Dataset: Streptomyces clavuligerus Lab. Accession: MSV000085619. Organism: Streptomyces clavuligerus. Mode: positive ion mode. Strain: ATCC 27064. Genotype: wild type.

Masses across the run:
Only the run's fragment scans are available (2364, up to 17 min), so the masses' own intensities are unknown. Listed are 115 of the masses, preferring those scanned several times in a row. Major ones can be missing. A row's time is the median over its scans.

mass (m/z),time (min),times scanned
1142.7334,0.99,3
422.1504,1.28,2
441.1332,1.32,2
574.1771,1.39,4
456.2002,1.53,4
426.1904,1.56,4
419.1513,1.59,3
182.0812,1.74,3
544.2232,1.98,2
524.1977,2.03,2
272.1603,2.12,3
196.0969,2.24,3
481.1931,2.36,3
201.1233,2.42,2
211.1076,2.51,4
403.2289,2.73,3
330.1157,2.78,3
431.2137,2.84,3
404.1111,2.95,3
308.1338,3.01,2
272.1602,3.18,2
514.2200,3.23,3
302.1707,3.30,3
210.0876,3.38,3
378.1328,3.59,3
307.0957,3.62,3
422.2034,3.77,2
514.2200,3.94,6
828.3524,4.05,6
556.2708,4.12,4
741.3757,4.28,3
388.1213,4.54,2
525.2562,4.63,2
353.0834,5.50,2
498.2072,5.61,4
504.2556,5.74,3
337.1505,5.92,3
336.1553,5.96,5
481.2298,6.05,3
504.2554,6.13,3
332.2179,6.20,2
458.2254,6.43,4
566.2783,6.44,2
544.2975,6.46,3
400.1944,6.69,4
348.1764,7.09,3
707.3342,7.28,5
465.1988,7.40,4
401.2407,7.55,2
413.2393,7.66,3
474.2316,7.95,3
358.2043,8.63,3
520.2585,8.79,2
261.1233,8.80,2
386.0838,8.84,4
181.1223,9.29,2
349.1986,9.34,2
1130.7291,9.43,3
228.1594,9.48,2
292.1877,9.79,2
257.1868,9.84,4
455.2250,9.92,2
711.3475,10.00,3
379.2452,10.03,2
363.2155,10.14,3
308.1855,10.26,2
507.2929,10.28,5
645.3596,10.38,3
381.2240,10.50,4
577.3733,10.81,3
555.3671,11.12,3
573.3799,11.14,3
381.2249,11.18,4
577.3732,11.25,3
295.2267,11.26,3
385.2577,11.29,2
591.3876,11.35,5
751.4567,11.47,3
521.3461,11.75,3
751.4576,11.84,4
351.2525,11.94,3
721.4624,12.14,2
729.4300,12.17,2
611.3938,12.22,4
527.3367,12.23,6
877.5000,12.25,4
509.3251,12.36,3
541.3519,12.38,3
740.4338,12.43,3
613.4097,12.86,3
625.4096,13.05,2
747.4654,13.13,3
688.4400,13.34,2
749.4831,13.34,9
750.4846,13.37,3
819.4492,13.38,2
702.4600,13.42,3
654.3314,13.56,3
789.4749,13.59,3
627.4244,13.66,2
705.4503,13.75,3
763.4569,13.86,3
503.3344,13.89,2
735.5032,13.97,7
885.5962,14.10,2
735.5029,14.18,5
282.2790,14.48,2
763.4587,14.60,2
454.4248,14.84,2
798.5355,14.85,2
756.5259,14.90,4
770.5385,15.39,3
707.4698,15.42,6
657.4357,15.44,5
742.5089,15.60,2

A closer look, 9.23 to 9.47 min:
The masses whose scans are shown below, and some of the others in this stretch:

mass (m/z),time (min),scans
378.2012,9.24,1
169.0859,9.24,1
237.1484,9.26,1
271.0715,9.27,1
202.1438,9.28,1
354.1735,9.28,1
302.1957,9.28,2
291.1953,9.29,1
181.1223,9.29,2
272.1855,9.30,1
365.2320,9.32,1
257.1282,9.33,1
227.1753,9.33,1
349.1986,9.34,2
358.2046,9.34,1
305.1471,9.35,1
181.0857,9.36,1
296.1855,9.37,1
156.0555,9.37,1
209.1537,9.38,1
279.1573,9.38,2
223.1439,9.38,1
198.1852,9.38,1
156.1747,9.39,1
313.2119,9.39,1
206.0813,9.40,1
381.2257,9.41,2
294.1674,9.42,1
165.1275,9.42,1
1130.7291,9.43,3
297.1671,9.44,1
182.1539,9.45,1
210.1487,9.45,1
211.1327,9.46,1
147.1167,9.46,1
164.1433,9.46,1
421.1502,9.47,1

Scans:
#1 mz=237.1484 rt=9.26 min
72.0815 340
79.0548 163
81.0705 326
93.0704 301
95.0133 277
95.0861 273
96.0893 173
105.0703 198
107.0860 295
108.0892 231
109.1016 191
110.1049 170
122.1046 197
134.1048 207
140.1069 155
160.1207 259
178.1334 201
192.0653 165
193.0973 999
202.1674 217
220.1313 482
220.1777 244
Small ions: 109.1016 C8H13+, 107.0860 C8H11+, 105.0703 C8H9+, 95.0861 C7H11+, 95.0133 C5H3O2+, 93.0704 C7H9+.

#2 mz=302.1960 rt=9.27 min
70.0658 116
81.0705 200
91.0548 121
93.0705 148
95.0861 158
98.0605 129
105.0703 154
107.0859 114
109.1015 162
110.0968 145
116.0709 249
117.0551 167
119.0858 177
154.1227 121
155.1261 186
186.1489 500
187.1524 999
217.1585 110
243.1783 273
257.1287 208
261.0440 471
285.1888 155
Small ions: 154.1227 C9H16NO+, 117.0551 C5H9O3+, 116.0709 C5H10NO2+, 110.0968 C7H12N+, 109.1015 C8H13+, 107.0859 C8H11+, 105.0703 C8H9+, 98.0605 C5H8NO+, 95.0861 C7H11+, 93.0705 C7H9+, 91.0548 C7H7+.

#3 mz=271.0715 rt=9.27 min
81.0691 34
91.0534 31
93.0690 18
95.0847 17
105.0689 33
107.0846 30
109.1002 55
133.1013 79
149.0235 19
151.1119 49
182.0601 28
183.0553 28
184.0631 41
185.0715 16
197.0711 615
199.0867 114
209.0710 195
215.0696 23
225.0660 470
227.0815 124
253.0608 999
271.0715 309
Ion C14H11N2O4+, likely [M+H]+ of C14H10N2O4; structure open. Estimated probability 0.86.
Fragment ions:
  197.0711 C12H9N2O+
  199.0867 C12H11N2O+
  209.0710 C13H9N2O+
  225.0660 C13H9N2O2+
  227.0815 C13H11N2O2+
  253.0608 C14H9N2O3+
  271.0715 C14H11N2O4+ (precursor)

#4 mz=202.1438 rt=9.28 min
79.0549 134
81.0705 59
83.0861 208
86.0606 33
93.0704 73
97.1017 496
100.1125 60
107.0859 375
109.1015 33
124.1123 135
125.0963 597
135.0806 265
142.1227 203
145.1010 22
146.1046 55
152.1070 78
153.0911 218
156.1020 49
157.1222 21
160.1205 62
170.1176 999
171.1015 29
Ion C10H20NO3+, likely [M+H]+ of C10H19NO3; structure open. Estimated probability 0.99.
Fragment ions:
  79.0549 C6H7+
  81.0705 C6H9+
  83.0861 C6H11+
  93.0704 C7H9+
  97.1017 C7H13+
  100.1125 C6H14N+
  107.0859 C8H11+
  124.1123 C8H14N+
  125.0963 C8H13O+
  135.0806 C9H11O+
  142.1227 C8H16NO+
  152.1070 C9H14NO+
  153.0911 C9H13O2+
  156.1020 C8H14NO2+
  170.1176 C9H16NO2+
Chance of each structure for C10H19NO3 [M+H]+:
  methyl 9-amino-9-oxononanoate, COC(=O)CCCCCCCC(N)=O, p=0.42
  10-amino-10-oxodecanoic acid, NC(=O)CCCCCCCCC(=O)O, p=0.03
  8-amino-3,6-dimethyl-8-oxooctanoic acid, CC(CCC(C)CC(=O)O)CC(N)=O, p=0.03
  other, p=0.52

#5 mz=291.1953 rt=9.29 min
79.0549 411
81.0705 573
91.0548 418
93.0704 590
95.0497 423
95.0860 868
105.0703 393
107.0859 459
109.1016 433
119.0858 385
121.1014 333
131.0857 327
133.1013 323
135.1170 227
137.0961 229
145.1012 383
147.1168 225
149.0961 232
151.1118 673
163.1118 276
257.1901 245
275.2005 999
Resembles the [M+H-2H2O]+ spectrum of FA 18:2;O3 (m/z 293.2111); the precursor differs by -H2. Ion formula C18H27O3+. Treat the relationship as a lead only.
Fragment ions:
  79.0549 C6H7+
  81.0705 C6H9+
  91.0548 C7H7+
  93.0704 C7H9+
  95.0497 C6H7O+
  95.0860 C7H11+
  105.0703 C8H9+
  107.0859 C8H11+
  109.1016 C8H13+
  119.0858 C9H11+
  121.1014 C9H13+
  131.0857 C10H11+
  133.1013 C10H13+
  135.1170 C10H15+
  137.0961 C9H13O+
  145.1012 C11H13+
  147.1168 C11H15+
  149.0961 C10H13O+
  151.1118 C10H15O+
  163.1118 C11H15O+

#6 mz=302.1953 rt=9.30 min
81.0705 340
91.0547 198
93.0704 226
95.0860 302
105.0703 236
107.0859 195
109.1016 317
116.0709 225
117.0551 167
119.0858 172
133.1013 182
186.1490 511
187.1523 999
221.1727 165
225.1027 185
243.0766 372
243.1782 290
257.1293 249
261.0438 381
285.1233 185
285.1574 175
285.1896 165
Small ions: 133.1013 C10H13+, 119.0858 C9H11+, 117.0551 C5H9O3+, 116.0709 C5H10NO2+, 109.1016 C8H13+, 107.0859 C8H11+, 105.0703 C8H9+, 95.0860 C7H11+, 93.0704 C7H9+, 91.0547 C7H7+. Commonly read as 91.0547 (benzyl or tropylium), though other structures fit.

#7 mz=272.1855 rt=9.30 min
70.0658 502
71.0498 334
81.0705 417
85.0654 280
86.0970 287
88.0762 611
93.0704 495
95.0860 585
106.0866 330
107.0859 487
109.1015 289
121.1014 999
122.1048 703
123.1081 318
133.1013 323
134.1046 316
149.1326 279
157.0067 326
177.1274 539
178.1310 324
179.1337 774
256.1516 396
Ion formula C14H26NO4+; adduct and structure open. Estimated probability 0.97.
Fragment ions:
  71.0498 C4H7O+
  81.0705 C6H9+
  85.0654 C5H9O+
  93.0704 C7H9+
  95.0860 C7H11+
  107.0859 C8H11+
  109.1015 C8H13+
  121.1014 C9H13+
  133.1013 C10H13+
  149.1326 C11H17+
  177.1274 C12H17O+

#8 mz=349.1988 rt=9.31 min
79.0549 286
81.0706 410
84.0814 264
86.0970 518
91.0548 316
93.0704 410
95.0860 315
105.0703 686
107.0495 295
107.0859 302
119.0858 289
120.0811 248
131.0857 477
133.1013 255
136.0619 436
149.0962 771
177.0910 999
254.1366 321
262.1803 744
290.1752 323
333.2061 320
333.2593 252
Small ions: 149.0962 C10H13O+, 136.0619 C5H6N5+, 133.1013 C10H13+, 131.0857 C10H11+, 120.0811 C8H10N+, 119.0858 C9H11+, 107.0859 C8H11+, 107.0495 C7H7O+, 105.0703 C8H9+, 95.0860 C7H11+, 93.0704 C7H9+, 91.0548 C7H7+. Commonly read as 136.0619 (protonated adenine), 120.0811 (phenylalanine immonium), 91.0548 (benzyl or tropylium), though other structures fit.

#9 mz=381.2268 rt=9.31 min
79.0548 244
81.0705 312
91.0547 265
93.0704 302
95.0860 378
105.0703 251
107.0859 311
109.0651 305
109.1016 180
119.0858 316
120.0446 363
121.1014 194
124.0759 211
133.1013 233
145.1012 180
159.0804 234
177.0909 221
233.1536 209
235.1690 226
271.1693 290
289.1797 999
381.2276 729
Neutral losses: C6H10O4 to 235.1690. Small ions: 145.1012 C11H13+, 133.1013 C10H13+, 124.0759 C7H10NO+, 121.1014 C9H13+, 119.0858 C9H11+, 109.1016 C8H13+, 109.0651 C7H9O+, 107.0859 C8H11+, 105.0703 C8H9+, 95.0860 C7H11+, 93.0704 C7H9+, 91.0547 C7H7+. Commonly read as 91.0547 (benzyl or tropylium), though other structures fit.

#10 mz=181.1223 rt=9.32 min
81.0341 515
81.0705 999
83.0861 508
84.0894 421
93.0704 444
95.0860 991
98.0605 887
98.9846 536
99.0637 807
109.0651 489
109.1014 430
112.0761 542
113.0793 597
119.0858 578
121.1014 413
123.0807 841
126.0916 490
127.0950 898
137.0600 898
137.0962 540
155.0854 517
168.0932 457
Neutral losses: C2H4O2 to 121.1014. Small ions: 137.0962 C9H13O+, 137.0600 C8H9O2+, 126.0916 C7H12NO+, 123.0807 C8H11O+, 121.1014 C9H13+, 119.0858 C9H11+, 112.0761 C6H10NO+, 109.1014 C8H13+, 109.0651 C7H9O+, 95.0860 C7H11+, 93.0704 C7H9+, 83.0861 C6H11+.

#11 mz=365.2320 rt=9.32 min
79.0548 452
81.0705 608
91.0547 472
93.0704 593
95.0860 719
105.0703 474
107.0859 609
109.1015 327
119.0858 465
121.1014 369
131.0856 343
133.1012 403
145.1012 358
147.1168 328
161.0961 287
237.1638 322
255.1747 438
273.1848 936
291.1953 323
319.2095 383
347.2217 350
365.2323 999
Ion formula C21H33O5+; adduct and structure open. Estimated probability 1.00.
Fragment ions:
  79.0548 C6H7+
  81.0705 C6H9+
  91.0547 C7H7+
  93.0704 C7H9+
  95.0860 C7H11+
  105.0703 C8H9+
  107.0859 C8H11+
  109.1015 C8H13+
  119.0858 C9H11+
  121.1014 C9H13+
  131.0856 C10H11+
  133.1012 C10H13+
  145.1012 C11H13+
  147.1168 C11H15+
  161.0961 C11H13O+
  237.1638 C18H21+
  255.1747 C18H23O+
  273.1848 C18H25O2+
  291.1953 C18H27O3+
  347.2217 C21H31O4+
  365.2323 C21H33O5+ (precursor)

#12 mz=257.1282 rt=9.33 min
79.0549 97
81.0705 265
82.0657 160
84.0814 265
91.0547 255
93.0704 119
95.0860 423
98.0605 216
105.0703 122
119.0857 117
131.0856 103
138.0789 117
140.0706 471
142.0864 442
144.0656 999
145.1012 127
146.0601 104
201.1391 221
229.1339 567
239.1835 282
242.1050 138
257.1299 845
Neutral losses: CO to 229.1339. Small ions: 145.1012 C11H13+, 131.0856 C10H11+, 119.0857 C9H11+, 105.0703 C8H9+, 98.0605 C5H8NO+, 95.0860 C7H11+, 93.0704 C7H9+, 91.0547 C7H7+. Commonly read as 91.0547 (benzyl or tropylium), though other structures fit.

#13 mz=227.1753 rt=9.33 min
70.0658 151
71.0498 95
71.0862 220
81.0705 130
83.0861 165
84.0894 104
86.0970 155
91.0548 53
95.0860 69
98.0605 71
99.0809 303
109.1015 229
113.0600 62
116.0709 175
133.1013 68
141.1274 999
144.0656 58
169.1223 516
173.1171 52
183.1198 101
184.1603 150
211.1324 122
Ion C12H23N2O2+, likely [M+H]+ of C12H22N2O2; structure open. This scan alone may not settle the call. Estimated probability 0.89.
Fragment ions:
  70.0658 C4H8N+
  71.0498 C4H7O+
  71.0862 C5H11+
  81.0705 C6H9+
  83.0861 C6H11+
  86.0970 C5H12N+
  91.0548 C7H7+
  95.0860 C7H11+
  98.0605 C5H8NO+
  99.0809 C6H11O+
  109.1015 C8H13+
  113.0600 C6H9O2+
  116.0709 C5H10NO2+
  133.1013 C10H13+
  141.1274 C9H17O+
  169.1223 C10H17O2+
Chance of each structure for C12H22N2O2 [M+H]+:
  Cyclo(L-leucyl-leucyl), CC(C)CC1NC(=O)C(CC(C)C)NC1=O, p=0.41
  Cyclo-(Leu-Ile), CCC(C)C1N=C(O)C(CC(C)C)N=C1O, p=0.03
  other, p=0.56

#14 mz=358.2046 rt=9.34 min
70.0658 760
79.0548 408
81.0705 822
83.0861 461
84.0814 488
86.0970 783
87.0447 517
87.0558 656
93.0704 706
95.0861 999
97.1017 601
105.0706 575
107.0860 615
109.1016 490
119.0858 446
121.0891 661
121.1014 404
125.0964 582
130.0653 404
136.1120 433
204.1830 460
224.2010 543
Best ion formula, uncertain: C18H32NO4S+. Estimated probability 0.53.
Fragment ions:
  70.0658 C4H8N+
  79.0548 C6H7+
  81.0705 C6H9+
  83.0861 C6H11+
  84.0814 C5H10N+
  86.0970 C5H12N+
  87.0447 C4H7O2+
  93.0704 C7H9+
  95.0861 C7H11+
  97.1017 C7H13+
  105.0706 C8H9+
  107.0860 C8H11+
  109.1016 C8H13+
  119.0858 C9H11+
  121.0891 C8H11N+•
  121.1014 C9H13+
  125.0964 C8H13O+
  130.0653 C9H8N+
  136.1120 C9H14N+
  224.2010 C14H26NO+

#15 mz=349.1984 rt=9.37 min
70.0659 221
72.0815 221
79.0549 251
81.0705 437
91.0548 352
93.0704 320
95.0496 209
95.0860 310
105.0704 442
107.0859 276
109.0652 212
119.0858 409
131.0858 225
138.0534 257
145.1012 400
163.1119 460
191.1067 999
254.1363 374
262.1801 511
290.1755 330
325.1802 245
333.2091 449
Small ions: 163.1119 C11H15O+, 145.1012 C11H13+, 131.0858 C10H11+, 119.0858 C9H11+, 109.0652 C7H9O+, 107.0859 C8H11+, 105.0704 C8H9+, 95.0860 C7H11+, 95.0496 C6H7O+, 93.0704 C7H9+, 91.0548 C7H7+. Commonly read as 91.0548 (benzyl or tropylium), though other structures fit.

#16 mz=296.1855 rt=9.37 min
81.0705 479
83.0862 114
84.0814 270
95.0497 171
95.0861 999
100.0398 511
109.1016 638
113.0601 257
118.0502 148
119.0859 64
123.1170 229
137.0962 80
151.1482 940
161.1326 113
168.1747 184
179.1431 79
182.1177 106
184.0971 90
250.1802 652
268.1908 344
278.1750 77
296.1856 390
Ion formula C16H26NO4+; adduct and structure open. Estimated probability 0.99.
Fragment ions:
  81.0705 C6H9+
  83.0862 C6H11+
  84.0814 C5H10N+
  95.0497 C6H7O+
  95.0861 C7H11+
  100.0398 C4H6NO2+
  109.1016 C8H13+
  113.0601 C6H9O2+
  118.0502 C4H8NO3+
  119.0859 C9H11+
  123.1170 C9H15+
  137.0962 C9H13O+
  151.1482 C11H19+
  161.1326 C12H17+
  168.1747 C11H22N+
  179.1431 C12H19O+
  182.1177 C10H16NO2+
  184.0971 C9H14NO3+
  250.1802 C15H24NO2+
  268.1908 C15H26NO3+
  278.1750 C16H24NO3+
  296.1856 C16H26NO4+ (precursor)

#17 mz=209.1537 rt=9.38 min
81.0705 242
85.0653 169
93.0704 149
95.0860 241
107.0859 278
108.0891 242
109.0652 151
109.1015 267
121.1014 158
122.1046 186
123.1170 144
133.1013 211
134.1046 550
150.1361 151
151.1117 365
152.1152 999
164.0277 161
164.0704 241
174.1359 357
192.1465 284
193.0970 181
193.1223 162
Ion C13H21O2+, likely [M+H]+ of C13H20O2; structure open. Some main peaks are unassigned, so the spectrum may be mixed.

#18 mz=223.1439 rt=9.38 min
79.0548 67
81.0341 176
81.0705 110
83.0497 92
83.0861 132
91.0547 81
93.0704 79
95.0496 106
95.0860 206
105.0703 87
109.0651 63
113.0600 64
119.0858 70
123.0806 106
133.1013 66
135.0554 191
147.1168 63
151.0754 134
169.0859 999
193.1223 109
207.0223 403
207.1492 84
Small ions: 151.0754 C9H11O2+, 147.1168 C11H15+, 133.1013 C10H13+, 123.0806 C8H11O+, 119.0858 C9H11+, 113.0600 C6H9O2+, 109.0651 C7H9O+, 105.0703 C8H9+, 95.0860 C7H11+, 95.0496 C6H7O+, 93.0704 C7H9+, 91.0547 C7H7+, 83.0861 C6H11+, 83.0497 C5H7O+.

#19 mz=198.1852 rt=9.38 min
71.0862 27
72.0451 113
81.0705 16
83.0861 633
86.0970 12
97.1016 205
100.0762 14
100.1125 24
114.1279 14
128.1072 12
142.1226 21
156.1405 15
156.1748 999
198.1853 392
Ion C12H24NO+, likely [M+H]+ of C12H23NO; structure open. Estimated probability 0.87.
Fragment ions:
  72.0451 C3H6NO+
  83.0861 C6H11+
  97.1016 C7H13+
  156.1748 C10H22N+
  198.1853 C12H24NO+ (precursor)

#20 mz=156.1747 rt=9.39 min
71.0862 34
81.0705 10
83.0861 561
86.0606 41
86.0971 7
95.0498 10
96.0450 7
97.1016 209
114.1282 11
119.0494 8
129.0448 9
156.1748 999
Ion formula C10H22N+; adduct and structure open. Estimated probability 1.00.
Fragment ions:
  71.0862 C5H11+
  83.0861 C6H11+
  97.1016 C7H13+
  156.1748 C10H22N+ (precursor)

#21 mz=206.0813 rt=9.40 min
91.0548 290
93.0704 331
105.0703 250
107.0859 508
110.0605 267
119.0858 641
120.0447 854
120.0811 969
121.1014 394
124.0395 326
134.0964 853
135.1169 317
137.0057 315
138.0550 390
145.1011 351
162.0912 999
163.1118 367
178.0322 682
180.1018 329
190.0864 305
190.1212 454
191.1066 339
Ion C11H12NO3+, likely [M+H]+ of C11H11NO3; structure open. Estimated probability 0.84.
Fragment ions:
  91.0548 C7H7+
  93.0704 C7H9+
  105.0703 C8H9+
  107.0859 C8H11+
  110.0605 C6H8NO+
  119.0858 C9H11+
  120.0447 C7H6NO+
  120.0811 C8H10N+
  124.0395 C6H6NO2+
  134.0964 C9H12N+
  138.0550 C7H8NO2+
  162.0912 C10H12NO+

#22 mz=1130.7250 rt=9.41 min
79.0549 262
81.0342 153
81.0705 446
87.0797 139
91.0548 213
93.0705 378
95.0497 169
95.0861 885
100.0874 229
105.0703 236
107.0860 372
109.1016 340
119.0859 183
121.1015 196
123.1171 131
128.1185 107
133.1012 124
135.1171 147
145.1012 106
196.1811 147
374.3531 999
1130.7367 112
Small ions: 145.1012 C11H13+, 135.1171 C10H15+, 133.1012 C10H13+, 128.1185 C6H14N3+, 123.1171 C9H15+, 121.1015 C9H13+, 119.0859 C9H11+, 109.1016 C8H13+, 107.0860 C8H11+, 105.0703 C8H9+, 100.0874 C4H10N3+, 95.0861 C7H11+, 95.0497 C6H7O+, 93.0705 C7H9+, 91.0548 C7H7+. Commonly read as 91.0548 (benzyl or tropylium), though other structures fit.

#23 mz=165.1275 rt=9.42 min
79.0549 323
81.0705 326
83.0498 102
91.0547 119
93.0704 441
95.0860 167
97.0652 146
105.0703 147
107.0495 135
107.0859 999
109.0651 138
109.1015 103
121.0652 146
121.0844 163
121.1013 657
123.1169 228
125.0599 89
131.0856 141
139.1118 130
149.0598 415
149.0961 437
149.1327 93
Ion formula C11H17O+; adduct and structure open. Estimated probability 1.00.
Fragment ions:
  79.0549 C6H7+
  81.0705 C6H9+
  83.0498 C5H7O+
  91.0547 C7H7+
  93.0704 C7H9+
  95.0860 C7H11+
  97.0652 C6H9O+
  105.0703 C8H9+
  107.0495 C7H7O+
  107.0859 C8H11+
  109.0651 C7H9O+
  109.1015 C8H13+
  121.0652 C8H9O+
  121.1013 C9H13+
  123.1169 C9H15+
  131.0856 C10H11+
  139.1118 C9H15O+
  149.0961 C10H13O+

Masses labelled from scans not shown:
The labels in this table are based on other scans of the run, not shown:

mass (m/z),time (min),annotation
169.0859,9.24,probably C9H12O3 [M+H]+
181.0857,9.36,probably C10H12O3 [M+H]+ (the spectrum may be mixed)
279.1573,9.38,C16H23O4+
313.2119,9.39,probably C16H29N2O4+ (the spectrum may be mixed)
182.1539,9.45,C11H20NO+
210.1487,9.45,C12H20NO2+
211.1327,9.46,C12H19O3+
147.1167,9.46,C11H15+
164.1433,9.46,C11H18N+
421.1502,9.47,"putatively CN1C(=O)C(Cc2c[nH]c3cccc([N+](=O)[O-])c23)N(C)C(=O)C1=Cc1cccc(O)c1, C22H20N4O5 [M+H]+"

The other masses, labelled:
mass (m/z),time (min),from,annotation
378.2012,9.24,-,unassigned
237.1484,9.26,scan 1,unassigned
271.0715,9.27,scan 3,probably C14H10N2O4 [M+H]+
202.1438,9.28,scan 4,probably C10H19NO3 [M+H]+
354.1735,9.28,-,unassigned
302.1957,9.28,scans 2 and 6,unassigned
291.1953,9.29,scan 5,C18H27O3+
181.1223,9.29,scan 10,unassigned
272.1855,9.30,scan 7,C14H26NO4+
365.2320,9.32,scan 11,C21H33O5+
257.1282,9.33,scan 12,unassigned
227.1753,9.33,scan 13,probably C12H22N2O2 [M+H]+
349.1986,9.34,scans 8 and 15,unassigned
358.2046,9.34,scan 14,tentatively C18H32NO4S+
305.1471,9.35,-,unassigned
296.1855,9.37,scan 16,C16H26NO4+
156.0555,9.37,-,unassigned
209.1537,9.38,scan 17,probably C13H20O2 [M+H]+ (the spectrum may be mixed)
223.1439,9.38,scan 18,unassigned
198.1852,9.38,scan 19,probably C12H23NO [M+H]+
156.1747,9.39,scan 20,C10H22N+
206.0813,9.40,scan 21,probably C11H11NO3 [M+H]+
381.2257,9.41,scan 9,unassigned
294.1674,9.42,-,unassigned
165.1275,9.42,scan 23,C11H17O+
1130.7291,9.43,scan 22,unassigned
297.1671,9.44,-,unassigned